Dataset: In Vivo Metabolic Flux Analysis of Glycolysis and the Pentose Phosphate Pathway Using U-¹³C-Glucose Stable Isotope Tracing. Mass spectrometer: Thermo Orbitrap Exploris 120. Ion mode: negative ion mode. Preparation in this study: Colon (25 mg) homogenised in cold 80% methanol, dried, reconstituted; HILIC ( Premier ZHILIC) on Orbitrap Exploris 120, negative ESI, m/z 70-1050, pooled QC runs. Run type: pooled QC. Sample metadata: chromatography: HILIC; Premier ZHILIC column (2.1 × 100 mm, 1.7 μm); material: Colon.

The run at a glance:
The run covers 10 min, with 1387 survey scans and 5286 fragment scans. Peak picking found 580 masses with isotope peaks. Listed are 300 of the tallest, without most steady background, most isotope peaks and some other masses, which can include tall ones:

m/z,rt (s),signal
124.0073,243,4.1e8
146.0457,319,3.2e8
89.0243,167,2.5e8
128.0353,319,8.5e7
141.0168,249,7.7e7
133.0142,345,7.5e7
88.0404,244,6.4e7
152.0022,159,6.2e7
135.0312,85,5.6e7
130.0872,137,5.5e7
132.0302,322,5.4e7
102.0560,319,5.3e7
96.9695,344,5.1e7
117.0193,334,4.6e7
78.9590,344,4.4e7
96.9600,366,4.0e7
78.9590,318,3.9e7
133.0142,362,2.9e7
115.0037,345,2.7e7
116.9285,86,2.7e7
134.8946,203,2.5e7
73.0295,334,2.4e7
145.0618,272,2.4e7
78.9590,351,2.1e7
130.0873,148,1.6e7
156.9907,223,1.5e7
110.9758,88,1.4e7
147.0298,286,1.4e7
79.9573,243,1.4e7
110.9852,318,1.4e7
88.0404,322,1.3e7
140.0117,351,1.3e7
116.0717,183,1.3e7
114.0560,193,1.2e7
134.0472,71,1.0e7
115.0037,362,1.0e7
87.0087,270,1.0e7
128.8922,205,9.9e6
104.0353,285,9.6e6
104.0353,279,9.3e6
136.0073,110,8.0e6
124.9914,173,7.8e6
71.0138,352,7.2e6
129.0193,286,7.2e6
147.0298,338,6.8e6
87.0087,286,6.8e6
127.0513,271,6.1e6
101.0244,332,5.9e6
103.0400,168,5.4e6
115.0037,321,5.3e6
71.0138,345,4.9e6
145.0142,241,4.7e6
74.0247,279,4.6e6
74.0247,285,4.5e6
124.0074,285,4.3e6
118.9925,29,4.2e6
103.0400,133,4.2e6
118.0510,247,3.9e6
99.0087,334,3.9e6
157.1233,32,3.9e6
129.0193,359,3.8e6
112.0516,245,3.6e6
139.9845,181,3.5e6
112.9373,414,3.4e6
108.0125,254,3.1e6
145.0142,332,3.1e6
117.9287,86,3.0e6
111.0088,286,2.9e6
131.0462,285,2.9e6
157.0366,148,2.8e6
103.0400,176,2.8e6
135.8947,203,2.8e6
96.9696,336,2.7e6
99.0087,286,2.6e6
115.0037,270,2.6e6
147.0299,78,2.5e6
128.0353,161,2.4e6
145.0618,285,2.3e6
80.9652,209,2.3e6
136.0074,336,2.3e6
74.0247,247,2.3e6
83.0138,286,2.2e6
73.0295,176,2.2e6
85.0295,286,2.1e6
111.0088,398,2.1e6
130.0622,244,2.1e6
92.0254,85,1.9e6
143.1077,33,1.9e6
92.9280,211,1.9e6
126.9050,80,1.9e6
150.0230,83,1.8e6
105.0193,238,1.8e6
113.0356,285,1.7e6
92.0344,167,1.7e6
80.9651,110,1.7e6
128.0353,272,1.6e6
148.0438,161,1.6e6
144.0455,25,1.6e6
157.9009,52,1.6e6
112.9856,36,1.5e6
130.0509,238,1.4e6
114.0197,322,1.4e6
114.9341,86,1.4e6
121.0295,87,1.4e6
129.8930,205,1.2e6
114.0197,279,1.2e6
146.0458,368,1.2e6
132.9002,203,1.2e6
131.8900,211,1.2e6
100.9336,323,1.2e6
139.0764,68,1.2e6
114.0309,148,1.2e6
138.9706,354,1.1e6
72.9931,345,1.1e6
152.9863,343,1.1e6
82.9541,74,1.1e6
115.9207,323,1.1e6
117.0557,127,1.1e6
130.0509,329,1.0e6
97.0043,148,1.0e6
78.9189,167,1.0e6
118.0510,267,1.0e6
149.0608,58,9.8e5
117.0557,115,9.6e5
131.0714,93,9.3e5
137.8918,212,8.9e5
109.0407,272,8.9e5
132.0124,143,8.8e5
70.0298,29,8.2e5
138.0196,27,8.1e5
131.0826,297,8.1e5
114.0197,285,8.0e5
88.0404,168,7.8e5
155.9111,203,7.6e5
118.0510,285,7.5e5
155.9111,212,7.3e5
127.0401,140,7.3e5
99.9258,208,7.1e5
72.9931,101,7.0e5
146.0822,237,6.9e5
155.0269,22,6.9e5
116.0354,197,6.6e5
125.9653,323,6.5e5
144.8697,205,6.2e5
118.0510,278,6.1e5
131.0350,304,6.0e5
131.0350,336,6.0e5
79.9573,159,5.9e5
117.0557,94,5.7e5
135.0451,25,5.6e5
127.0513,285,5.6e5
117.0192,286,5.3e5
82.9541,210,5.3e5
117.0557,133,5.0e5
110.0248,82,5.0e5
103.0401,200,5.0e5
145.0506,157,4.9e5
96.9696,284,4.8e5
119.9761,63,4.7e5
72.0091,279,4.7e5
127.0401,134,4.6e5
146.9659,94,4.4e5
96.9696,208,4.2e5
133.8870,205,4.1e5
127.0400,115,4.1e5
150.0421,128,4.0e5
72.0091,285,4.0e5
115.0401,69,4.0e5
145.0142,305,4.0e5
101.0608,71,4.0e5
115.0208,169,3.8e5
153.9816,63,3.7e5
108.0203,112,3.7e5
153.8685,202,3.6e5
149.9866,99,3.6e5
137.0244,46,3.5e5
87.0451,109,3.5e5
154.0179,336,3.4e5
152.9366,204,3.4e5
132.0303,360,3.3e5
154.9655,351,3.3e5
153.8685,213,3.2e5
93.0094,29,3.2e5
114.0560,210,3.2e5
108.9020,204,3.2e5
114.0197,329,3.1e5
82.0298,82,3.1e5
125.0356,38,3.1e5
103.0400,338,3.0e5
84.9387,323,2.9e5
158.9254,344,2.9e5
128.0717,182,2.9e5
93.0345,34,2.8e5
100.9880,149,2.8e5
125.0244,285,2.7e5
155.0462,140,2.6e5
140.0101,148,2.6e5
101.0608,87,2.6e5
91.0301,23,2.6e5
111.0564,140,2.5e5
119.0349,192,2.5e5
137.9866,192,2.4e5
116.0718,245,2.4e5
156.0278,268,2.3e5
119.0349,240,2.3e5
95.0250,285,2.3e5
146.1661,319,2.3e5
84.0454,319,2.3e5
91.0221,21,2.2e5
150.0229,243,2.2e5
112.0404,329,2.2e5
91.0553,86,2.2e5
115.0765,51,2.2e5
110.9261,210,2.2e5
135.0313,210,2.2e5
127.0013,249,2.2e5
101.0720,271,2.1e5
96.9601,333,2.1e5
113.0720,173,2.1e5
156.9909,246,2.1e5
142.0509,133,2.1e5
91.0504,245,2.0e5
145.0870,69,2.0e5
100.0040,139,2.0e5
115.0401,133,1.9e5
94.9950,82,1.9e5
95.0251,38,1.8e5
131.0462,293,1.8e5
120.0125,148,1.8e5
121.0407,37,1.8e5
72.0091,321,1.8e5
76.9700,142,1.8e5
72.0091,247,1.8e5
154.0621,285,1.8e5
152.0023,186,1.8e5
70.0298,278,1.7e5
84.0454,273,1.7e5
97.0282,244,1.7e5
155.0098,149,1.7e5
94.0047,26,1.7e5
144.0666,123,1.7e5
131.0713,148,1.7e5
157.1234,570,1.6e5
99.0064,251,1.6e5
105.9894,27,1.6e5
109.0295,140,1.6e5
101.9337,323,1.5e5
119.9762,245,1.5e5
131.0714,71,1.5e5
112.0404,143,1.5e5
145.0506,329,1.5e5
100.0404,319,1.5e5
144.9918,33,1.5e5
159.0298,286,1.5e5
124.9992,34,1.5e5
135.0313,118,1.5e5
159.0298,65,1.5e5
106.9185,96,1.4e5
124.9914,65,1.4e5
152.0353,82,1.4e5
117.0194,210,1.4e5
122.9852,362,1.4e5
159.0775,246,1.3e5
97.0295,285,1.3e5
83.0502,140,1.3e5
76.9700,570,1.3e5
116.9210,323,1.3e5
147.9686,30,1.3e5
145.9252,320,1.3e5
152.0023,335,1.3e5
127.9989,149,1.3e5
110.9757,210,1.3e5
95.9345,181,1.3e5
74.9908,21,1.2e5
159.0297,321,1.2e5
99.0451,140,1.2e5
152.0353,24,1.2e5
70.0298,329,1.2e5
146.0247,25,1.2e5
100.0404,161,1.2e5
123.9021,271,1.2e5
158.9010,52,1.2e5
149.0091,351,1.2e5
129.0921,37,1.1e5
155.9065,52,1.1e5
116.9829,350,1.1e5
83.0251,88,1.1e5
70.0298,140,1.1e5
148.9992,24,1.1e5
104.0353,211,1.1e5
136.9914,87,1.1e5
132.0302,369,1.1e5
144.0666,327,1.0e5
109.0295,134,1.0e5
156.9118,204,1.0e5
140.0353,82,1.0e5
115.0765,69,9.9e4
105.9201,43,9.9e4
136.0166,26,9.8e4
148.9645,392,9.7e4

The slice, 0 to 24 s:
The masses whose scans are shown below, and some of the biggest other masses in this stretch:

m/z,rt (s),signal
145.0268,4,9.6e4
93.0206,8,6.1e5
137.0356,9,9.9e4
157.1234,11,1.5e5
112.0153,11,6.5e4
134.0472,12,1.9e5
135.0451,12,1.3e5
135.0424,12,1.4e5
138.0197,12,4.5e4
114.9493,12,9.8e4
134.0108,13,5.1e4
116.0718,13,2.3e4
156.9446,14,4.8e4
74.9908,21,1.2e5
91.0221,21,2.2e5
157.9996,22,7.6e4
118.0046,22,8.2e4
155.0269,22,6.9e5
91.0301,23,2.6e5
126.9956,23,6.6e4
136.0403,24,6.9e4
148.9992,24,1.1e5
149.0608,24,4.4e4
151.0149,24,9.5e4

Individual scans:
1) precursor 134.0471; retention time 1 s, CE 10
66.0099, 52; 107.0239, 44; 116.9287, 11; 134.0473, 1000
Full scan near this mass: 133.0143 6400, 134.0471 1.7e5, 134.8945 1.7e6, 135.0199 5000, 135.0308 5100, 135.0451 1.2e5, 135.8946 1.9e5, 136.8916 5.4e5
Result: Ion formula C5H4N5-; adduct and structure open.

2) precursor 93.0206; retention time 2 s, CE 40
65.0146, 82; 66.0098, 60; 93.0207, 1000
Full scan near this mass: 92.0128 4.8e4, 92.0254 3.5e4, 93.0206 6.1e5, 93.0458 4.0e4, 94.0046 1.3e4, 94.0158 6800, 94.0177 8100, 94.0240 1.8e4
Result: Ion C3HN4-, likely [M-H]- of C3H2N4; structure open.

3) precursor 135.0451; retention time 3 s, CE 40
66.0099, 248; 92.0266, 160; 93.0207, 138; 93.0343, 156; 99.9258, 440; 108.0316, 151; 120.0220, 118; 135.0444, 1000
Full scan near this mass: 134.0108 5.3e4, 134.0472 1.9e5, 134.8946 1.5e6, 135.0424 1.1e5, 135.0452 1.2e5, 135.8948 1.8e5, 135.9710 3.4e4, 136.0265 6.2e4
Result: Ion C8H7O2-, likely [M-H]- of C8H8O2; structure open. The spectrum may be mixed.

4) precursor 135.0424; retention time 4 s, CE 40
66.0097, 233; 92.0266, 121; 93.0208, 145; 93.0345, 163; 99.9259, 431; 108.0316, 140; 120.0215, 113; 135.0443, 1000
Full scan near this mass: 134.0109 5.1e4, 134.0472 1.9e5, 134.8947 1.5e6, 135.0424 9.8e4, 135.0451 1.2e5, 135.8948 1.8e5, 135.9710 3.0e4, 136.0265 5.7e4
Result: Tentative composition C4H3N6-. The call may need more than this one scan. The spectrum may be mixed.

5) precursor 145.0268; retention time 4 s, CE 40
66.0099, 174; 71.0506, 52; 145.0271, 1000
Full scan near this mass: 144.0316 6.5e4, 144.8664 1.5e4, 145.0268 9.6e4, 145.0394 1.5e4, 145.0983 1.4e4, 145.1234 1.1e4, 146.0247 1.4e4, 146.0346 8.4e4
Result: Ion formula C5HN6-; adduct and structure open. This scan alone may not settle the call.

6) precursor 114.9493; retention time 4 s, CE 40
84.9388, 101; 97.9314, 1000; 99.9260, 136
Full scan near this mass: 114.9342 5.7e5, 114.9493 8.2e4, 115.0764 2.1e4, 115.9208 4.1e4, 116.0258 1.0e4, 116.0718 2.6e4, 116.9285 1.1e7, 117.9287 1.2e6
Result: Likely inorganic or metal-containing ion. The spectrum may be mixed.

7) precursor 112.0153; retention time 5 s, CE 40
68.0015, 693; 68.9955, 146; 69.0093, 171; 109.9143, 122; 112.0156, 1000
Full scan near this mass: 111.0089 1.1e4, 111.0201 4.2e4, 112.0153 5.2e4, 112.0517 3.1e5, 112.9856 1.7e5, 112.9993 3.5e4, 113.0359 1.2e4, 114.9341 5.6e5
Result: Ion C3H2N3O2-, likely [M-H]- of C3H3N3O2; structure open.
Peak assignments: 112.0156 precursor; 69.0093 C2HN2O- (loss of HNCO); 68.0015 C2N2O-•

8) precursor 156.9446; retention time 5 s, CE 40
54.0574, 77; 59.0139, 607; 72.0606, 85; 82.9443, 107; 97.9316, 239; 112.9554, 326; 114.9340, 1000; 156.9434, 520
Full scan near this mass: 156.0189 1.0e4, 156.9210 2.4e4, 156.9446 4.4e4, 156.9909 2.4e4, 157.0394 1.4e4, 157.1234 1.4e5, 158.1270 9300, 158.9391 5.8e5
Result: Likely nickel adduct ion: NiC5H2NNa-. The spectrum may be mixed.

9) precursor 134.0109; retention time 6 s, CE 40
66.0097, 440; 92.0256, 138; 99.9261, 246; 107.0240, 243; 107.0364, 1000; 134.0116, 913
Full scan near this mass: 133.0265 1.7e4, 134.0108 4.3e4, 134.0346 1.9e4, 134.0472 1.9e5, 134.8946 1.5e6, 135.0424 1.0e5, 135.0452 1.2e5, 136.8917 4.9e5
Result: No confident formula. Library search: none. The spectrum may be mixed.

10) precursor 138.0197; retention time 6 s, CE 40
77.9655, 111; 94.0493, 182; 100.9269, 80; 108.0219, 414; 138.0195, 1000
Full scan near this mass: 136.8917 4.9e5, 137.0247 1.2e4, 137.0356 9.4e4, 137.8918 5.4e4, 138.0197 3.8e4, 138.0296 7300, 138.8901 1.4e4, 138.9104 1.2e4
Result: Ion formula C6H4NO3-; adduct and structure open. The spectrum may be mixed.

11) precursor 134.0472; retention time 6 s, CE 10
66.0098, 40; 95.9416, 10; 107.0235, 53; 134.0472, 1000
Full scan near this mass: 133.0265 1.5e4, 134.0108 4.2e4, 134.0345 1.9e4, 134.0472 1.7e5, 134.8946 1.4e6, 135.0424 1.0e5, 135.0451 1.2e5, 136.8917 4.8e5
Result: Ion formula C5H4N5-; adduct and structure open.

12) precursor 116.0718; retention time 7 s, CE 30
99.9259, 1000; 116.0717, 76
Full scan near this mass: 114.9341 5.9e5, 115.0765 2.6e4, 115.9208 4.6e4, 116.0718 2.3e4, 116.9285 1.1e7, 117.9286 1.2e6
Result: Ion formula C5H10NO2-; adduct and structure open. This scan alone may not settle the call. Some main peaks are unassigned, so the spectrum may be mixed. The spectrum may be mixed.

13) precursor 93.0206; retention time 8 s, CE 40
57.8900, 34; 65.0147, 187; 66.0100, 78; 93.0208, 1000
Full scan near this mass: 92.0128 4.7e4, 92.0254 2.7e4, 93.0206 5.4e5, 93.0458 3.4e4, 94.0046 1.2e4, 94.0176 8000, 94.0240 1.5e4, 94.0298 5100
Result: Ion C3HN4-, likely [M-H]- of C3H2N4; structure open.

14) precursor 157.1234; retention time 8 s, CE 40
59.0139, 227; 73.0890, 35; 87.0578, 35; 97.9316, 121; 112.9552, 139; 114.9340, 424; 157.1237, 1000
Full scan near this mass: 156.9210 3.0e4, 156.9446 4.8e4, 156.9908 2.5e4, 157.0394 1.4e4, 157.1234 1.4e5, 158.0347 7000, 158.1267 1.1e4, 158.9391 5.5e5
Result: Ion C9H17O2-, likely [M-H]- of C9H18O2; structure open.

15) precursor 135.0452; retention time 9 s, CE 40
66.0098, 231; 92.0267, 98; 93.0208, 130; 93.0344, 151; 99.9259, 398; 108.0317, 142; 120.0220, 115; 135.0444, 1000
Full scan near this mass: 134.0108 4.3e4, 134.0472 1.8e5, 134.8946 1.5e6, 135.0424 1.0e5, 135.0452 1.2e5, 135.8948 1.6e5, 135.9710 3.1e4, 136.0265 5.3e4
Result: Ion C8H7O2-, likely [M-H]- of C8H8O2; structure open. The spectrum may be mixed.

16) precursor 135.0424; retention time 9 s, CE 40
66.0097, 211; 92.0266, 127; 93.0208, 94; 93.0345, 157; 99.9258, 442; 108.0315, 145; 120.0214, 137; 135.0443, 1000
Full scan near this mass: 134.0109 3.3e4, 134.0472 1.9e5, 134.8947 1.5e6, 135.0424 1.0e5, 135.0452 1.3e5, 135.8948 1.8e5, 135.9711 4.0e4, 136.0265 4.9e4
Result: Ion formula C4H3N6-; adduct and structure open. This scan alone may not settle the call. The spectrum may be mixed.

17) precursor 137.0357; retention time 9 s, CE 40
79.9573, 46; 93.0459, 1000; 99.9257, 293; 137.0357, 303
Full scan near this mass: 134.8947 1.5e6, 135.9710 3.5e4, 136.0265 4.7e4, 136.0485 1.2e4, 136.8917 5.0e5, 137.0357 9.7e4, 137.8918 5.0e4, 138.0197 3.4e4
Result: Ion C6H5N2O2-, likely [M-H]- of C6H6N2O2; structure open.
Ranked candidates for C6H6N2O2 [M-H]-: 6-aminonicotinic acid, Nc1ccc(C(=O)O)cn1 (9%); 2-aminonicotinic acid, Nc1ncccc1C(=O)O (4%); Urocanic acid, O=C(O)C=Cc1cnc[nH]1 (3%); other (84%)
Peak assignments: 137.0357 precursor; 93.0459 C5H5N2- (loss of CO2)

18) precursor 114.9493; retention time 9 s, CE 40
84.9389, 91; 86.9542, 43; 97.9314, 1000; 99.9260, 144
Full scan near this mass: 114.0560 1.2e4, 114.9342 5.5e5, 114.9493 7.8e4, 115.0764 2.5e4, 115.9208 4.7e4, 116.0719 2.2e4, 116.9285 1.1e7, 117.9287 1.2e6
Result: Likely inorganic or metal-containing ion. The spectrum may be mixed.

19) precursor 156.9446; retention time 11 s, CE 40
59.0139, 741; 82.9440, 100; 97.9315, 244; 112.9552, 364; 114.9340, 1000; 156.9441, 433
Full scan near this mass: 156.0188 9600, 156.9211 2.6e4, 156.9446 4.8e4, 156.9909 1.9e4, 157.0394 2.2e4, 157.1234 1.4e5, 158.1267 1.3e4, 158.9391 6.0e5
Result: Likely nickel adduct ion: NiC5H2NNa-. The spectrum may be mixed.

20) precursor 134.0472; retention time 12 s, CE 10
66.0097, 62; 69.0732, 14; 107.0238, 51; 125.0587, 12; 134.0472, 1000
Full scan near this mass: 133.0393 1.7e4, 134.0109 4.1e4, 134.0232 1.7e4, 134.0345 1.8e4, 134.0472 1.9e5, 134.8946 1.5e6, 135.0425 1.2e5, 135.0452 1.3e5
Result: Ion formula C5H4N5-; adduct and structure open.

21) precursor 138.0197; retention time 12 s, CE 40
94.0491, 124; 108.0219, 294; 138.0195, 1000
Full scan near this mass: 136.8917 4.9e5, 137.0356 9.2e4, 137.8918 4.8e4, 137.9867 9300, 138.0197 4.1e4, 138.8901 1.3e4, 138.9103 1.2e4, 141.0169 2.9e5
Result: Ion formula C6H4NO3-; adduct and structure open. This scan alone may not settle the call. The spectrum may be mixed.

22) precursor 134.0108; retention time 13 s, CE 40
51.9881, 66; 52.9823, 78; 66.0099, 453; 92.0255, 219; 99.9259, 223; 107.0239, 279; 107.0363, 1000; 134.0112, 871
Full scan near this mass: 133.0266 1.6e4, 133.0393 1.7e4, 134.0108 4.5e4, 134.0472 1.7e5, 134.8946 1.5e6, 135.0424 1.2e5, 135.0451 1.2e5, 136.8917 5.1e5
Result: No confident formula. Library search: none. The spectrum may be mixed.

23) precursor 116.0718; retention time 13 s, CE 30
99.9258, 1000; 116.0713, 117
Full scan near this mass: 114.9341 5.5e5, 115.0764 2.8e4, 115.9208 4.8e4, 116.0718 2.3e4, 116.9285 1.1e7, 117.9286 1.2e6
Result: Ion formula C5H10NO2-; adduct and structure open. This scan alone may not settle the call. Some main peaks are unassigned, so the spectrum may be mixed. The spectrum may be mixed.

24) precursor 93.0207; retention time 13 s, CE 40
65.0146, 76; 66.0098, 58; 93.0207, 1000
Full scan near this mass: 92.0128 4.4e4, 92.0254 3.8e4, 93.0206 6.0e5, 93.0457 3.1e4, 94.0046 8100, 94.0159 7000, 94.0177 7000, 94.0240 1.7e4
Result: Ion C3HN4-, likely [M-H]- of C3H2N4; structure open.

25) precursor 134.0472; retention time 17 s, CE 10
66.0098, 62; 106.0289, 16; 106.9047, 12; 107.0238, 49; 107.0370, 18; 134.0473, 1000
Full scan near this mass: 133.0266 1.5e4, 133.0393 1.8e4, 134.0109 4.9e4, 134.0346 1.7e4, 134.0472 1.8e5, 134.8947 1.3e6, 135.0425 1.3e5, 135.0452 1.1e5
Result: Ion formula C5H4N5-; adduct and structure open.
Peak assignments: 134.0473 precursor; 107.0370 C4H3N4- (loss of HCN); 106.0289 C4H2N4-•

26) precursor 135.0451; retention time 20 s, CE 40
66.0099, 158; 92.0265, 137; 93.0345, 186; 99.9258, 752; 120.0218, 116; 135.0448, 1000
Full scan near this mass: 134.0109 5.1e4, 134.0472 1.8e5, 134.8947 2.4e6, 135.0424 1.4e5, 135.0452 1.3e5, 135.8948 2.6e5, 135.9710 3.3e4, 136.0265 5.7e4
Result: Ion C8H7O2-, likely [M-H]- of C8H8O2; structure open. The spectrum may be mixed.

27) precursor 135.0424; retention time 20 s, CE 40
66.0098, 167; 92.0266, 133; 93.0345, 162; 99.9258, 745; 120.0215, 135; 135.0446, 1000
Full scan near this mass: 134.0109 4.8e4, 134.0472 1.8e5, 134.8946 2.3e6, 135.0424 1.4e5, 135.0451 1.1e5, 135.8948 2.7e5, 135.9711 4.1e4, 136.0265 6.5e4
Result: Ion formula C4H3N6-; adduct and structure open. This scan alone may not settle the call. The spectrum may be mixed.

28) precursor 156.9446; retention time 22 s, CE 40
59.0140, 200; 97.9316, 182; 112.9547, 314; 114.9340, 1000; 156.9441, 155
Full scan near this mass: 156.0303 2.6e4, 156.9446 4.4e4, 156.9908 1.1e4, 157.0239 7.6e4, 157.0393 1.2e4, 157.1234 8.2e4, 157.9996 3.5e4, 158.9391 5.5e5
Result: Likely nickel adduct ion: NiC5H2NNa-. The spectrum may be mixed.

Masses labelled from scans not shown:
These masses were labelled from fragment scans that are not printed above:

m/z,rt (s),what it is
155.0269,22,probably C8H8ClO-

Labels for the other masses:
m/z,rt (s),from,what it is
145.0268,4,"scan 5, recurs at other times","probably C5HN6- (perhaps background, or a peak's tail)"
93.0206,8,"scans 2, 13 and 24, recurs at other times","probably C3H2N4 [M-H]- (perhaps background, or a peak's tail)"
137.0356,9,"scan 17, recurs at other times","probably C6H6N2O2 [M-H]- (perhaps background, or a peak's tail)"
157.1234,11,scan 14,probably C9H18O2 [M-H]-
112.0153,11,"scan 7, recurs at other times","probably C3H3N3O2 [M-H]- (perhaps background, or a peak's tail)"
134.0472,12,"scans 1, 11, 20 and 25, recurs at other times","C5H4N5- (perhaps background, or a peak's tail)"
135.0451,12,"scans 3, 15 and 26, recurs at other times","probably C8H8O2 [M-H]- (the spectrum may be mixed) (perhaps background, or a peak's tail)"
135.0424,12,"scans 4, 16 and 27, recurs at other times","tentatively C4H3N6- (the spectrum may be mixed) (perhaps background, or a peak's tail)"
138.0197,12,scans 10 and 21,probably C6H4NO3- (the spectrum may be mixed)
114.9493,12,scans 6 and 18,probably an inorganic or metal-containing ion
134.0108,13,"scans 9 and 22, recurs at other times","unknown (perhaps background, or a peak's tail)"
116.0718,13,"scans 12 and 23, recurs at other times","probably C5H10NO2- (the spectrum may be mixed) (perhaps background, or a peak's tail)"
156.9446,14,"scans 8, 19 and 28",probably a nickel adduct ion
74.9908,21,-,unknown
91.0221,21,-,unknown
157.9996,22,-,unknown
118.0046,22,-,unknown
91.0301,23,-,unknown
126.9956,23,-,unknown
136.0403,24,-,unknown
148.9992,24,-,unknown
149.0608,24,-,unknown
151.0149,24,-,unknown